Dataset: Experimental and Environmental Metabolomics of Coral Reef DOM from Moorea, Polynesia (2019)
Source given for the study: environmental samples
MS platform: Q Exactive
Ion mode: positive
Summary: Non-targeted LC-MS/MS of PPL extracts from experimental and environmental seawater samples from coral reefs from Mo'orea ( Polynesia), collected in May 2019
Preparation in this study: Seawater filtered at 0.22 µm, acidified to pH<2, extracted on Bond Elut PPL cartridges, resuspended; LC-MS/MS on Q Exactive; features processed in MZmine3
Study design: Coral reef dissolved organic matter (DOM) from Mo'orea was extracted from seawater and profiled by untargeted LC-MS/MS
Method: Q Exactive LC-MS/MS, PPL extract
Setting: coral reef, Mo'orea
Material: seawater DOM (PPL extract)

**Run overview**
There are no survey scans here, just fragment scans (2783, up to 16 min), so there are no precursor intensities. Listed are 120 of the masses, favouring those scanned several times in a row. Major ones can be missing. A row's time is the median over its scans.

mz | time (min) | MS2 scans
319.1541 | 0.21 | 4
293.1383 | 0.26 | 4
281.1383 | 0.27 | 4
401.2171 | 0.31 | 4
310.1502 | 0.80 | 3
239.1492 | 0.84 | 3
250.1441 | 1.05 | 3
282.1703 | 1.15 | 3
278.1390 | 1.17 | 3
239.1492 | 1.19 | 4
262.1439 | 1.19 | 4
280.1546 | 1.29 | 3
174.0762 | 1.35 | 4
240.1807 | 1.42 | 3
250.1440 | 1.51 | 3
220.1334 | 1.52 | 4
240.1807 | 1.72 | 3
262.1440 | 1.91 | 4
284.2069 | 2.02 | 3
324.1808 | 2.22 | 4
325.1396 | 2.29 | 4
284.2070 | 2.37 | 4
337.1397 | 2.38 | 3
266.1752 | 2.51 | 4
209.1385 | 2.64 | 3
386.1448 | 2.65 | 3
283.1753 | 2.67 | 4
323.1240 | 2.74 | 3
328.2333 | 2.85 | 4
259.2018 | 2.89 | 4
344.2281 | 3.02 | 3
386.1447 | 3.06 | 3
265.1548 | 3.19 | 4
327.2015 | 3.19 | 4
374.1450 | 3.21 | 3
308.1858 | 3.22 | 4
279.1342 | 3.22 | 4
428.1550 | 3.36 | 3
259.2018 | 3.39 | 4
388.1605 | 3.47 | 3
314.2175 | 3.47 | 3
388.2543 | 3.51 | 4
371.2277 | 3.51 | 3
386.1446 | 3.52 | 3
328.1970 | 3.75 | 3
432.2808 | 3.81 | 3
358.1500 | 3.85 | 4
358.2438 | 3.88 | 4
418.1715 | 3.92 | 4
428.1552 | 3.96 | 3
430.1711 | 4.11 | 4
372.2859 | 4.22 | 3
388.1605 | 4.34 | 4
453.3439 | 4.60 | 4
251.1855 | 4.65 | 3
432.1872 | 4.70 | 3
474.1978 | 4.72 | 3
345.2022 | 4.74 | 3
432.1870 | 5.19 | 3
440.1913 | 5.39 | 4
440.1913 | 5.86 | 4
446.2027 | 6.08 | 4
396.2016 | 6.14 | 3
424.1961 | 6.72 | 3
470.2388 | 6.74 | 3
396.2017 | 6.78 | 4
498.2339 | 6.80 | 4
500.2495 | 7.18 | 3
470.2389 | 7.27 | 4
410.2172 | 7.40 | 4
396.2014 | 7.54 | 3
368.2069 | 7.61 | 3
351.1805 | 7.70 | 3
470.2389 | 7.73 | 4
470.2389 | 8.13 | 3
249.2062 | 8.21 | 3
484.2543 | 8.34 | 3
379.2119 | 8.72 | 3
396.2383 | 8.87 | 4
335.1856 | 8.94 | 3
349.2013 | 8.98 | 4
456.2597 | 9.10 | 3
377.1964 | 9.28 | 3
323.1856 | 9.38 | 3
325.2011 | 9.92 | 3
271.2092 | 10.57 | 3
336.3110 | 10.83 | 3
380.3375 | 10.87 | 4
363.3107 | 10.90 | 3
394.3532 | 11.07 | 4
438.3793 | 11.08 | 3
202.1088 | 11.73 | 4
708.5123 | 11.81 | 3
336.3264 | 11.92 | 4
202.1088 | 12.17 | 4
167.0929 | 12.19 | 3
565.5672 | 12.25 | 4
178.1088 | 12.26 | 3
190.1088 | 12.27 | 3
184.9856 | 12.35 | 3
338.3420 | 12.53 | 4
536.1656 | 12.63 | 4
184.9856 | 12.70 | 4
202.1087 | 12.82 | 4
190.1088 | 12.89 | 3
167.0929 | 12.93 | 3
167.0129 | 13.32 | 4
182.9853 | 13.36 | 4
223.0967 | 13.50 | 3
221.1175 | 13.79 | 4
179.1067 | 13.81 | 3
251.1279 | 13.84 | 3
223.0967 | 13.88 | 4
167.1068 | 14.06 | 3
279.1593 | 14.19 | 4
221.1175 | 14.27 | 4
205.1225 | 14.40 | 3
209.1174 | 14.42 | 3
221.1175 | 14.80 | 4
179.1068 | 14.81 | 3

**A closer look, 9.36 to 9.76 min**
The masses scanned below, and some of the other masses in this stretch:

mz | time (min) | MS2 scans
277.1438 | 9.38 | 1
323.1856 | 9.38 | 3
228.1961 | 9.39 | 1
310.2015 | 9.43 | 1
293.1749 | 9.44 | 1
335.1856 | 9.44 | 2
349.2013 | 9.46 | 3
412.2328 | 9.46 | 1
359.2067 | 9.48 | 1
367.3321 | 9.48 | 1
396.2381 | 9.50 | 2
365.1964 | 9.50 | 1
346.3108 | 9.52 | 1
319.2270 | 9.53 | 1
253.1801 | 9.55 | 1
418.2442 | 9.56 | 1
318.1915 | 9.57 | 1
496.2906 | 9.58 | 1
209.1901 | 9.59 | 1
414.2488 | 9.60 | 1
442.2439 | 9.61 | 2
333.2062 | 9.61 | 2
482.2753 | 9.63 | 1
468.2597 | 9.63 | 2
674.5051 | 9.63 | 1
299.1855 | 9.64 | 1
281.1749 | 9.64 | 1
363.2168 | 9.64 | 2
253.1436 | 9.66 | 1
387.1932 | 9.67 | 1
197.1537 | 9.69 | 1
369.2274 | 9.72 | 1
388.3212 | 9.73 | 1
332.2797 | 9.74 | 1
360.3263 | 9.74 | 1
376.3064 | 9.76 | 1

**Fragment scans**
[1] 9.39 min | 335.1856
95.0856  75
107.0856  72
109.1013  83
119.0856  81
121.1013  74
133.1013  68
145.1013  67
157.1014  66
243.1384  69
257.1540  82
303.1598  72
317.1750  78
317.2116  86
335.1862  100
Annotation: Neutral losses: H2O to 317.1750, CH4O to 303.1598. Assigned product ions: 317.1750 C19H25O4+, 257.1540 C17H21O2+, 119.0856 C9H11+, 109.1013 C8H13+. Composition C19H27O5+; not identified further.

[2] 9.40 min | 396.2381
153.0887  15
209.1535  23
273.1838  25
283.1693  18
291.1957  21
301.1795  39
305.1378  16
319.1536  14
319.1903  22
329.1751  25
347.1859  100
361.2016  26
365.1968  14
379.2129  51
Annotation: Assigned ions: 379.2129 C21H31O6+, 361.2016 C21H29O5+, 347.1859 C20H27O5+, 329.1751 C20H25O4+, 301.1795 C19H25O3+, 209.1535 C13H21O2+. C21H34NO6+; most likely C21H30O6 as [M+NH4]+. No structure assigned.

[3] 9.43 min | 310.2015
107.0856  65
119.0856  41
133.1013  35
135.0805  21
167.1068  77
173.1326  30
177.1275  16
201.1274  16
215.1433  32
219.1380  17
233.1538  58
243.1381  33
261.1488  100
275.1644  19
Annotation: Fragment formulas: 261.1488 C16H21O3+, 167.1068 C10H15O2+. C17H28NO4+; most likely C17H24O4 as [M+NH4]+. No structure assigned.

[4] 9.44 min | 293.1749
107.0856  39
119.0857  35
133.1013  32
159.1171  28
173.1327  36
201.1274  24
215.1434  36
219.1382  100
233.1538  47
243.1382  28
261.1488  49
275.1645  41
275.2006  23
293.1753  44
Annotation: Comes out with scan 3, and the two masses fit one molecule, C17H24O4, as [M+NH4]+ there and [M+H]+ here. That would make the ion C17H25O4+.

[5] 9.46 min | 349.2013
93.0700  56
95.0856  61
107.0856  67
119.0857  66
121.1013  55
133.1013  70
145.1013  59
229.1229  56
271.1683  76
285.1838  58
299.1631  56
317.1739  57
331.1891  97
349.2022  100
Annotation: Fragment formulas: 133.1013 C10H13+, 119.0857 C9H11+, 107.0856 C8H11+, 95.0856 C7H11+. C20H29O5+; most likely C20H28O5 as [M+H]+. No structure assigned.

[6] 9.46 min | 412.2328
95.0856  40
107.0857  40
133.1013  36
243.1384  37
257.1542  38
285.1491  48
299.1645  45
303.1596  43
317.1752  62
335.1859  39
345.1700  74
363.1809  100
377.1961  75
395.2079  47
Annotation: Fragment formulas: 395.2079 C21H31O7+, 377.1961 C21H29O6+, 363.1809 C20H27O6+, 345.1700 C20H25O5+, 317.1752 C19H25O4+, 285.1491 C18H21O3+. C21H34NO7+; most likely C21H30O7 as [M+NH4]+. No structure assigned.

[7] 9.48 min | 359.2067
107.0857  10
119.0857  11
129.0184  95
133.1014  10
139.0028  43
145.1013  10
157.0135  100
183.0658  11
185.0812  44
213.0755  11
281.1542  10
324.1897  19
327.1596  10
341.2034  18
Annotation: Assigned product ions: 213.0755 C10H13O5+, 185.0812 C9H13O4+, 183.0658 C9H11O4+, 157.0135 C6H5O5+, 129.0184 C5H5O4+, 119.0857 C9H11+. C18H31O7+; most likely C18H30O7 as [M+H]+. No structure assigned. Likely class: Carboxylic acids and derivatives.

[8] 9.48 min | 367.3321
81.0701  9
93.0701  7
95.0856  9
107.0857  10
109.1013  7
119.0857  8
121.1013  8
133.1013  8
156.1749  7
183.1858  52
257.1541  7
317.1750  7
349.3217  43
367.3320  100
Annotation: Assigned product ions: 349.3217 C22H41N2O+, 183.1858 C11H23N2+, 107.0857 C8H11+. Ion formula probably C22H43N2O2+.

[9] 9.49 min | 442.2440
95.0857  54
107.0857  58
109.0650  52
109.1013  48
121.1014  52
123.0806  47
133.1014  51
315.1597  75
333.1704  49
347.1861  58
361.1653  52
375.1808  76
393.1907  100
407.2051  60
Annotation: Assigned ions: 393.1907 C21H29O7+, 375.1808 C21H27O6+. C22H36NO8+; most likely C22H32O8 as [M+NH4]+. No structure assigned.

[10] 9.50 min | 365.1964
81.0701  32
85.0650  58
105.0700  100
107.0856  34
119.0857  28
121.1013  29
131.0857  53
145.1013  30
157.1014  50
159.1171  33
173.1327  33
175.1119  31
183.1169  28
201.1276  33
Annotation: Fragments: 105.0700 C8H9+, 85.0650 C5H9O+. Composition C20H29O6+; not identified further.

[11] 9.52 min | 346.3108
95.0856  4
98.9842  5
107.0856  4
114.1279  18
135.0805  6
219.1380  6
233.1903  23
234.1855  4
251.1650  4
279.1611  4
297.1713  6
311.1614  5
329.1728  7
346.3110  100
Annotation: Fragments: 233.1903 C16H25O+, 114.1279 C7H16N+. Ion formula probably C23H40NO+.
Chance of each structure for C23H39NO [M+H]+: 0.09 CCNC(C)C1CCC2C3CC=C4CC(O)CCC4(C)C3CCC12C; 0.04 CC1OCC23CCC4C(CCC5CC(N(C)C)CCC54C)C2CCC13; 0.04 CC(CCN)C1CCC2C3CC=C4CC(O)CCC4(C)C3CCC12C; 0.04 Irehine, CC(C1CCC2C3CC=C4CC(O)CCC4(C)C3CCC21C)N(C)C; 0.79 not listed

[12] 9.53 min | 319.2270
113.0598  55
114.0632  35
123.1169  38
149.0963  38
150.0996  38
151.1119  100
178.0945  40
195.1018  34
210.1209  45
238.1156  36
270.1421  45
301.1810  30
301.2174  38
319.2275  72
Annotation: Fragment formulas: 151.1119 C10H15O+, 123.1169 C9H15+, 113.0598 C6H9O2+. Composition C20H31O3+; not identified further.

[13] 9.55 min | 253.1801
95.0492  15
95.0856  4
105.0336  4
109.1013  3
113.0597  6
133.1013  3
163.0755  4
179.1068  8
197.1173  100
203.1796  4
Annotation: Fragments: 197.1173 C11H17O3+, 95.0492 C6H7O+. C15H25O3+; most likely C15H24O3 as [M+H]+. No structure assigned.

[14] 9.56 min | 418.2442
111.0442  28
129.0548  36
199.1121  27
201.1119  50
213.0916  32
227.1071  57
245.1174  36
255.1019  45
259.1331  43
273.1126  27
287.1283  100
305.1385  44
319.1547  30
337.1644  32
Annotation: Tentatively (AA-BD)2 cylic, O=C1CCCCC(=O)OCCCCOC(=O)CCCCC(=O)OCCCCO1 (C20H32O8, [M+NH4]+). This scan alone may not settle the call.
Chance of each structure for C20H32O8 [M+NH4]+: 0.69 (AA-BD)2 cylic, O=C1CCCCC(=O)OCCCCOC(=O)CCCCC(=O)OCCCCO1; 0.31 not listed

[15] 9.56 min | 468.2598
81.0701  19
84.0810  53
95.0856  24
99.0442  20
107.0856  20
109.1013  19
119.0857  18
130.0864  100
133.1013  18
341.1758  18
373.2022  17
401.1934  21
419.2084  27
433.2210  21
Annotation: Fragment formulas: 419.2084 C23H31O7+, 107.0856 C8H11+, 95.0856 C7H11+. Composition C24H38NO8+; not identified further.

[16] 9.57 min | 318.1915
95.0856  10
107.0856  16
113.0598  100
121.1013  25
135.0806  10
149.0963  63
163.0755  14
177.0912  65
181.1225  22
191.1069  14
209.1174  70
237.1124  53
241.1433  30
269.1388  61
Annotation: Fragment formulas: 209.1174 C12H17O3+, 113.0598 C6H9O2+. C15H28NO6+; most likely C15H24O6 as [M+NH4]+. No structure assigned.

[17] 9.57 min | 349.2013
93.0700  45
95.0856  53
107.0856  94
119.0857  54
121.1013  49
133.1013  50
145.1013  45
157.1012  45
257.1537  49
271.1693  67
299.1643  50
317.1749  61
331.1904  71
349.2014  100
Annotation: Assigned product ions: 331.1904 C20H27O4+, 317.1749 C19H25O4+, 271.1693 C18H23O2+, 107.0856 C8H11+. Composition C20H29O5+; not identified further.

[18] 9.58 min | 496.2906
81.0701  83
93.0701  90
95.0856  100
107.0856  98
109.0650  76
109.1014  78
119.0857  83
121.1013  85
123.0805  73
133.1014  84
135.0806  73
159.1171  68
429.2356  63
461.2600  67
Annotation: Assigned ions: 107.0856 C8H11+, 95.0856 C7H11+. Composition C26H42NO8+; not identified further.

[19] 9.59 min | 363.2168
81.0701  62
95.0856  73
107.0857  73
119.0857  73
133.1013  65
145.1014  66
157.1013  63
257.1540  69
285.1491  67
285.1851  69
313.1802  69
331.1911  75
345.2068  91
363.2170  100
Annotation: Assigned product ions: 345.2068 C21H29O4+, 331.1911 C20H27O4+. C21H31O5+; most likely C21H30O5 as [M+H]+. No structure assigned.

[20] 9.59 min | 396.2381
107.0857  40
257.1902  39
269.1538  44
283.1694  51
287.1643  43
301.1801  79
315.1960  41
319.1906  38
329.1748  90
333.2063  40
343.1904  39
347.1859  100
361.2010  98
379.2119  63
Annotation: Fragment formulas: 361.2010 C21H29O5+, 347.1859 C20H27O5+. C21H34NO6+; most likely C21H30O6 as [M+NH4]+. No structure assigned.

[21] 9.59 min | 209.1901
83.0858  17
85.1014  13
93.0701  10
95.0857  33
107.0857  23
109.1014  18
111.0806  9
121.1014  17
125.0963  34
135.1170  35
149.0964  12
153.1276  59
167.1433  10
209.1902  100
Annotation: Assigned product ions: 153.1276 C10H17O+, 135.1170 C10H15+, 125.0963 C8H13O+. Composition C14H25O+; not identified further.

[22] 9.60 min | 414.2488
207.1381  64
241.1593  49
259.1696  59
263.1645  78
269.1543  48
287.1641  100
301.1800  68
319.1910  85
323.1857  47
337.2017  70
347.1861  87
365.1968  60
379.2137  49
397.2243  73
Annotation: Fragments: 347.1861 C20H27O5+, 337.2017 C19H29O5+, 319.1910 C19H27O4+, 301.1800 C19H25O3+, 287.1641 C18H23O3+, 263.1645 C16H23O3+. C21H36NO7+; most likely C21H32O7 as [M+NH4]+. No structure assigned.

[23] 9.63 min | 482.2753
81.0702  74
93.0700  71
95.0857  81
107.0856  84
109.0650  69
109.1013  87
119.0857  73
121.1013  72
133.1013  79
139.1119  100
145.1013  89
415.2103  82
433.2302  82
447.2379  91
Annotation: Assigned ions: 447.2379 C25H35O7+, 145.1013 C11H13+, 139.1119 C9H15O+. C25H40NO8+; most likely C25H36O8 as [M+NH4]+. No structure assigned.
Chance of each structure for C25H36O8 [M+NH4]+: 0.09 fumigatonoid B, CC1C2C(=O)OC(C)(C2O)C23OOCC45CCC(=O)OC(C)(C)C4CCC(C)C5(CC12C)O3; 0.05 fumigatonoid C, CC1C2C(=O)OC(C)(OC34OCC56CCC(=O)OC(C)(C)C5CCC(C)C6(CC13C)O4)C2O; 0.86 not listed

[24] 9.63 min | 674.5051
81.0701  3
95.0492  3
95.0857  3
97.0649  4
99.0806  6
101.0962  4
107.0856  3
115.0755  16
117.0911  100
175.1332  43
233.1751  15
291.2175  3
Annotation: Peaks explained: 233.1751 C12H25O4+, 175.1332 C9H19O3+, 117.0911 C6H13O2+, 115.0755 C6H11O2+. Tentatively PPG (11), CC(O)COC(C)COC(C)COC(C)COC(C)COC(C)COC(C)COC(C)COC(C)COC(C)COC(C)CO (C33H68O12, [M+NH4]+). Likely class: Organooxygen compounds.
Chance of each structure for C33H68O12 [M+NH4]+: 0.68 PPG (11), CC(O)COC(C)COC(C)COC(C)COC(C)COC(C)COC(C)COC(C)COC(C)COC(C)COC(C)CO; 0.32 not listed

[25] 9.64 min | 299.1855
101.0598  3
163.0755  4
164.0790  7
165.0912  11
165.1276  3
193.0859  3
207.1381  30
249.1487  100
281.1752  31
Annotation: Assigned ions: 281.1752 C16H25O4+, 249.1487 C15H21O3+, 207.1381 C13H19O2+, 165.0912 C10H13O2+. Ion formula probably C16H27O5+.

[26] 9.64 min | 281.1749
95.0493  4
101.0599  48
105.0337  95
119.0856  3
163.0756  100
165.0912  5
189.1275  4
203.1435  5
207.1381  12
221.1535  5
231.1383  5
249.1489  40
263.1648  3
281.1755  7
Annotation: Fragments: 163.0756 C10H11O2+, 105.0337 C7H5O+, 101.0599 C5H9O2+. Composition C16H25O4+; not identified further.

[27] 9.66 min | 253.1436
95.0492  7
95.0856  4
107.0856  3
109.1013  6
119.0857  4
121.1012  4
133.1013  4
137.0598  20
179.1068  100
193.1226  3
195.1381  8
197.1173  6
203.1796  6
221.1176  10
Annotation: Assigned ions: 221.1176 C13H17O3+, 197.1173 C11H17O3+, 195.1381 C12H19O2+, 179.1068 C11H15O2+, 137.0598 C8H9O2+, 95.0492 C6H7O+. C14H21O4+; most likely C14H20O4 as [M+H]+. No structure assigned.

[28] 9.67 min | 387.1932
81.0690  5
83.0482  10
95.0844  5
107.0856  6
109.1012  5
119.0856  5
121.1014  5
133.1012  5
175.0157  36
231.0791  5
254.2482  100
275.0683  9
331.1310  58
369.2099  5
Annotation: Neutral losses: C4H8 to 331.1310. Fragments: 121.1014 C9H13+, 107.0856 C8H11+. Ion formula probably C21H27N2O5+. Some main peaks are unassigned, so the spectrum may be mixed.

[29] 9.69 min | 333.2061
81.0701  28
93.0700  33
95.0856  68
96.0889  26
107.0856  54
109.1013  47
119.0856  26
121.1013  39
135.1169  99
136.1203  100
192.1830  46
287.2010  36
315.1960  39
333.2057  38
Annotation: Neutral losses: H2O to 315.1960, CH2O2 to 287.2010. Fragment formulas: 135.1169 C10H15+, 95.0856 C7H11+. C20H29O4+; most likely C20H28O4 as [M+H]+. No structure assigned.

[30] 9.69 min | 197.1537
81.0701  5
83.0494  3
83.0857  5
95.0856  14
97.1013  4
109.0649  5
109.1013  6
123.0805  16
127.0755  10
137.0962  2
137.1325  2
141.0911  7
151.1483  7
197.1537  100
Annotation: Fragment formulas: 151.1483 C11H19+, 141.0911 C8H13O2+, 127.0755 C7H11O2+, 123.0805 C8H11O+, 109.1013 C8H13+, 95.0856 C7H11+. Composition C12H21O2+; not identified further.

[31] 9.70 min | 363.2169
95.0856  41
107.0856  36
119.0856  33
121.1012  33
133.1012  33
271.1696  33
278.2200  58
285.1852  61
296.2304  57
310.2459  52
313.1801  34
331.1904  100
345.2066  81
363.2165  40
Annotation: Fragments: 345.2066 C21H29O4+, 331.1904 C20H27O4+, 285.1852 C19H25O2+. Composition C21H31O5+; not identified further.

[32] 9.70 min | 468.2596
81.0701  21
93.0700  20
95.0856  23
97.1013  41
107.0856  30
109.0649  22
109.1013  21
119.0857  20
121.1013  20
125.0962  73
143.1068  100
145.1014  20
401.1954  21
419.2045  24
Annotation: Assigned product ions: 143.1068 C8H15O2+, 125.0962 C8H13O+, 97.1013 C7H13+. Ion formula probably C24H38NO8+.

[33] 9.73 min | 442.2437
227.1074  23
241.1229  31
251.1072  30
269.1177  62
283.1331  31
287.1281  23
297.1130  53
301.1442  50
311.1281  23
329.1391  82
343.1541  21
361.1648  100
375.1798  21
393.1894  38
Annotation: C22H36NO8+; most likely C22H32O8 as [M+NH4]+. No structure assigned.

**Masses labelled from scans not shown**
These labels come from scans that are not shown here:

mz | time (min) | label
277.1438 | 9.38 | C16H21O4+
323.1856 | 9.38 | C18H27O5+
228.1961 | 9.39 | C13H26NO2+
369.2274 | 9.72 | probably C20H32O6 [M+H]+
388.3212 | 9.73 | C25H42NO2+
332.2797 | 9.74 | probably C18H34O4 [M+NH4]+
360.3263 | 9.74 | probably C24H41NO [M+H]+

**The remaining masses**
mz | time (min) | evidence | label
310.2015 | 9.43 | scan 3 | probably C17H24O4 [M+NH4]+
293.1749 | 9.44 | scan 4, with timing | probably [M+H]+ of the molecule that gives 310.2015 (C17H24O4)
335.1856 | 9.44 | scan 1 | C19H27O5+
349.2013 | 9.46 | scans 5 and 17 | probably C20H28O5 [M+H]+
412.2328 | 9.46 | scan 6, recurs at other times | probably C21H30O7 [M+NH4]+ (perhaps background, or a peak's tail)
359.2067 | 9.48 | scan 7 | probably C18H30O7 [M+H]+
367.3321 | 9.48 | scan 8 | tentatively C22H43N2O2+
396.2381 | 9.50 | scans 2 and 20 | probably C21H30O6 [M+NH4]+
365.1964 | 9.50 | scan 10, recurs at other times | C20H29O6+ (perhaps background, or a peak's tail)
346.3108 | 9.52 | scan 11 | tentatively C23H40NO+
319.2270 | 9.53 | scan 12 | C20H31O3+
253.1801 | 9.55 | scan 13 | probably C15H24O3 [M+H]+
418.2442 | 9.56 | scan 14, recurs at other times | tentatively (AA-BD)2 cylic, C20H32O8 [M+NH4]+, usually a lab contaminant (perhaps background, or a peak's tail)
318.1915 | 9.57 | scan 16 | probably C15H24O6 [M+NH4]+
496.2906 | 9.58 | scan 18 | C26H42NO8+
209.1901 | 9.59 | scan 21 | C14H25O+
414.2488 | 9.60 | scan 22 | probably C21H32O7 [M+NH4]+
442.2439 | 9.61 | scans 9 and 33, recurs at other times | probably C22H32O8 [M+NH4]+ (perhaps background, or a peak's tail)
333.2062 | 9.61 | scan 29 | probably C20H28O4 [M+H]+
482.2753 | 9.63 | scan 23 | probably C25H36O8 [M+NH4]+
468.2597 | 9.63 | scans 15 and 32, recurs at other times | C24H38NO8+ (perhaps background, or a peak's tail)
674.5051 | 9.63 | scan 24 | tentatively PPG (11), C33H68O12 [M+NH4]+, usually a lab contaminant
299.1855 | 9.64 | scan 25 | tentatively C16H27O5+
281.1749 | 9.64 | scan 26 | C16H25O4+
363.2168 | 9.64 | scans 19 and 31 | probably C21H30O5 [M+H]+
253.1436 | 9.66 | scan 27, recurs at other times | probably C14H20O4 [M+H]+ (perhaps background, or a peak's tail)
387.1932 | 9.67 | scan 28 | tentatively C21H27N2O5+ (the spectrum may be mixed)
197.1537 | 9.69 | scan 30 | C12H21O2+
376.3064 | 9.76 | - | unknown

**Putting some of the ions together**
- At 9.43 min, 2 masses probably come from one molecule, C17H24O4: 310.2015 [M+NH4]+ and 293.1749 [M+H]+.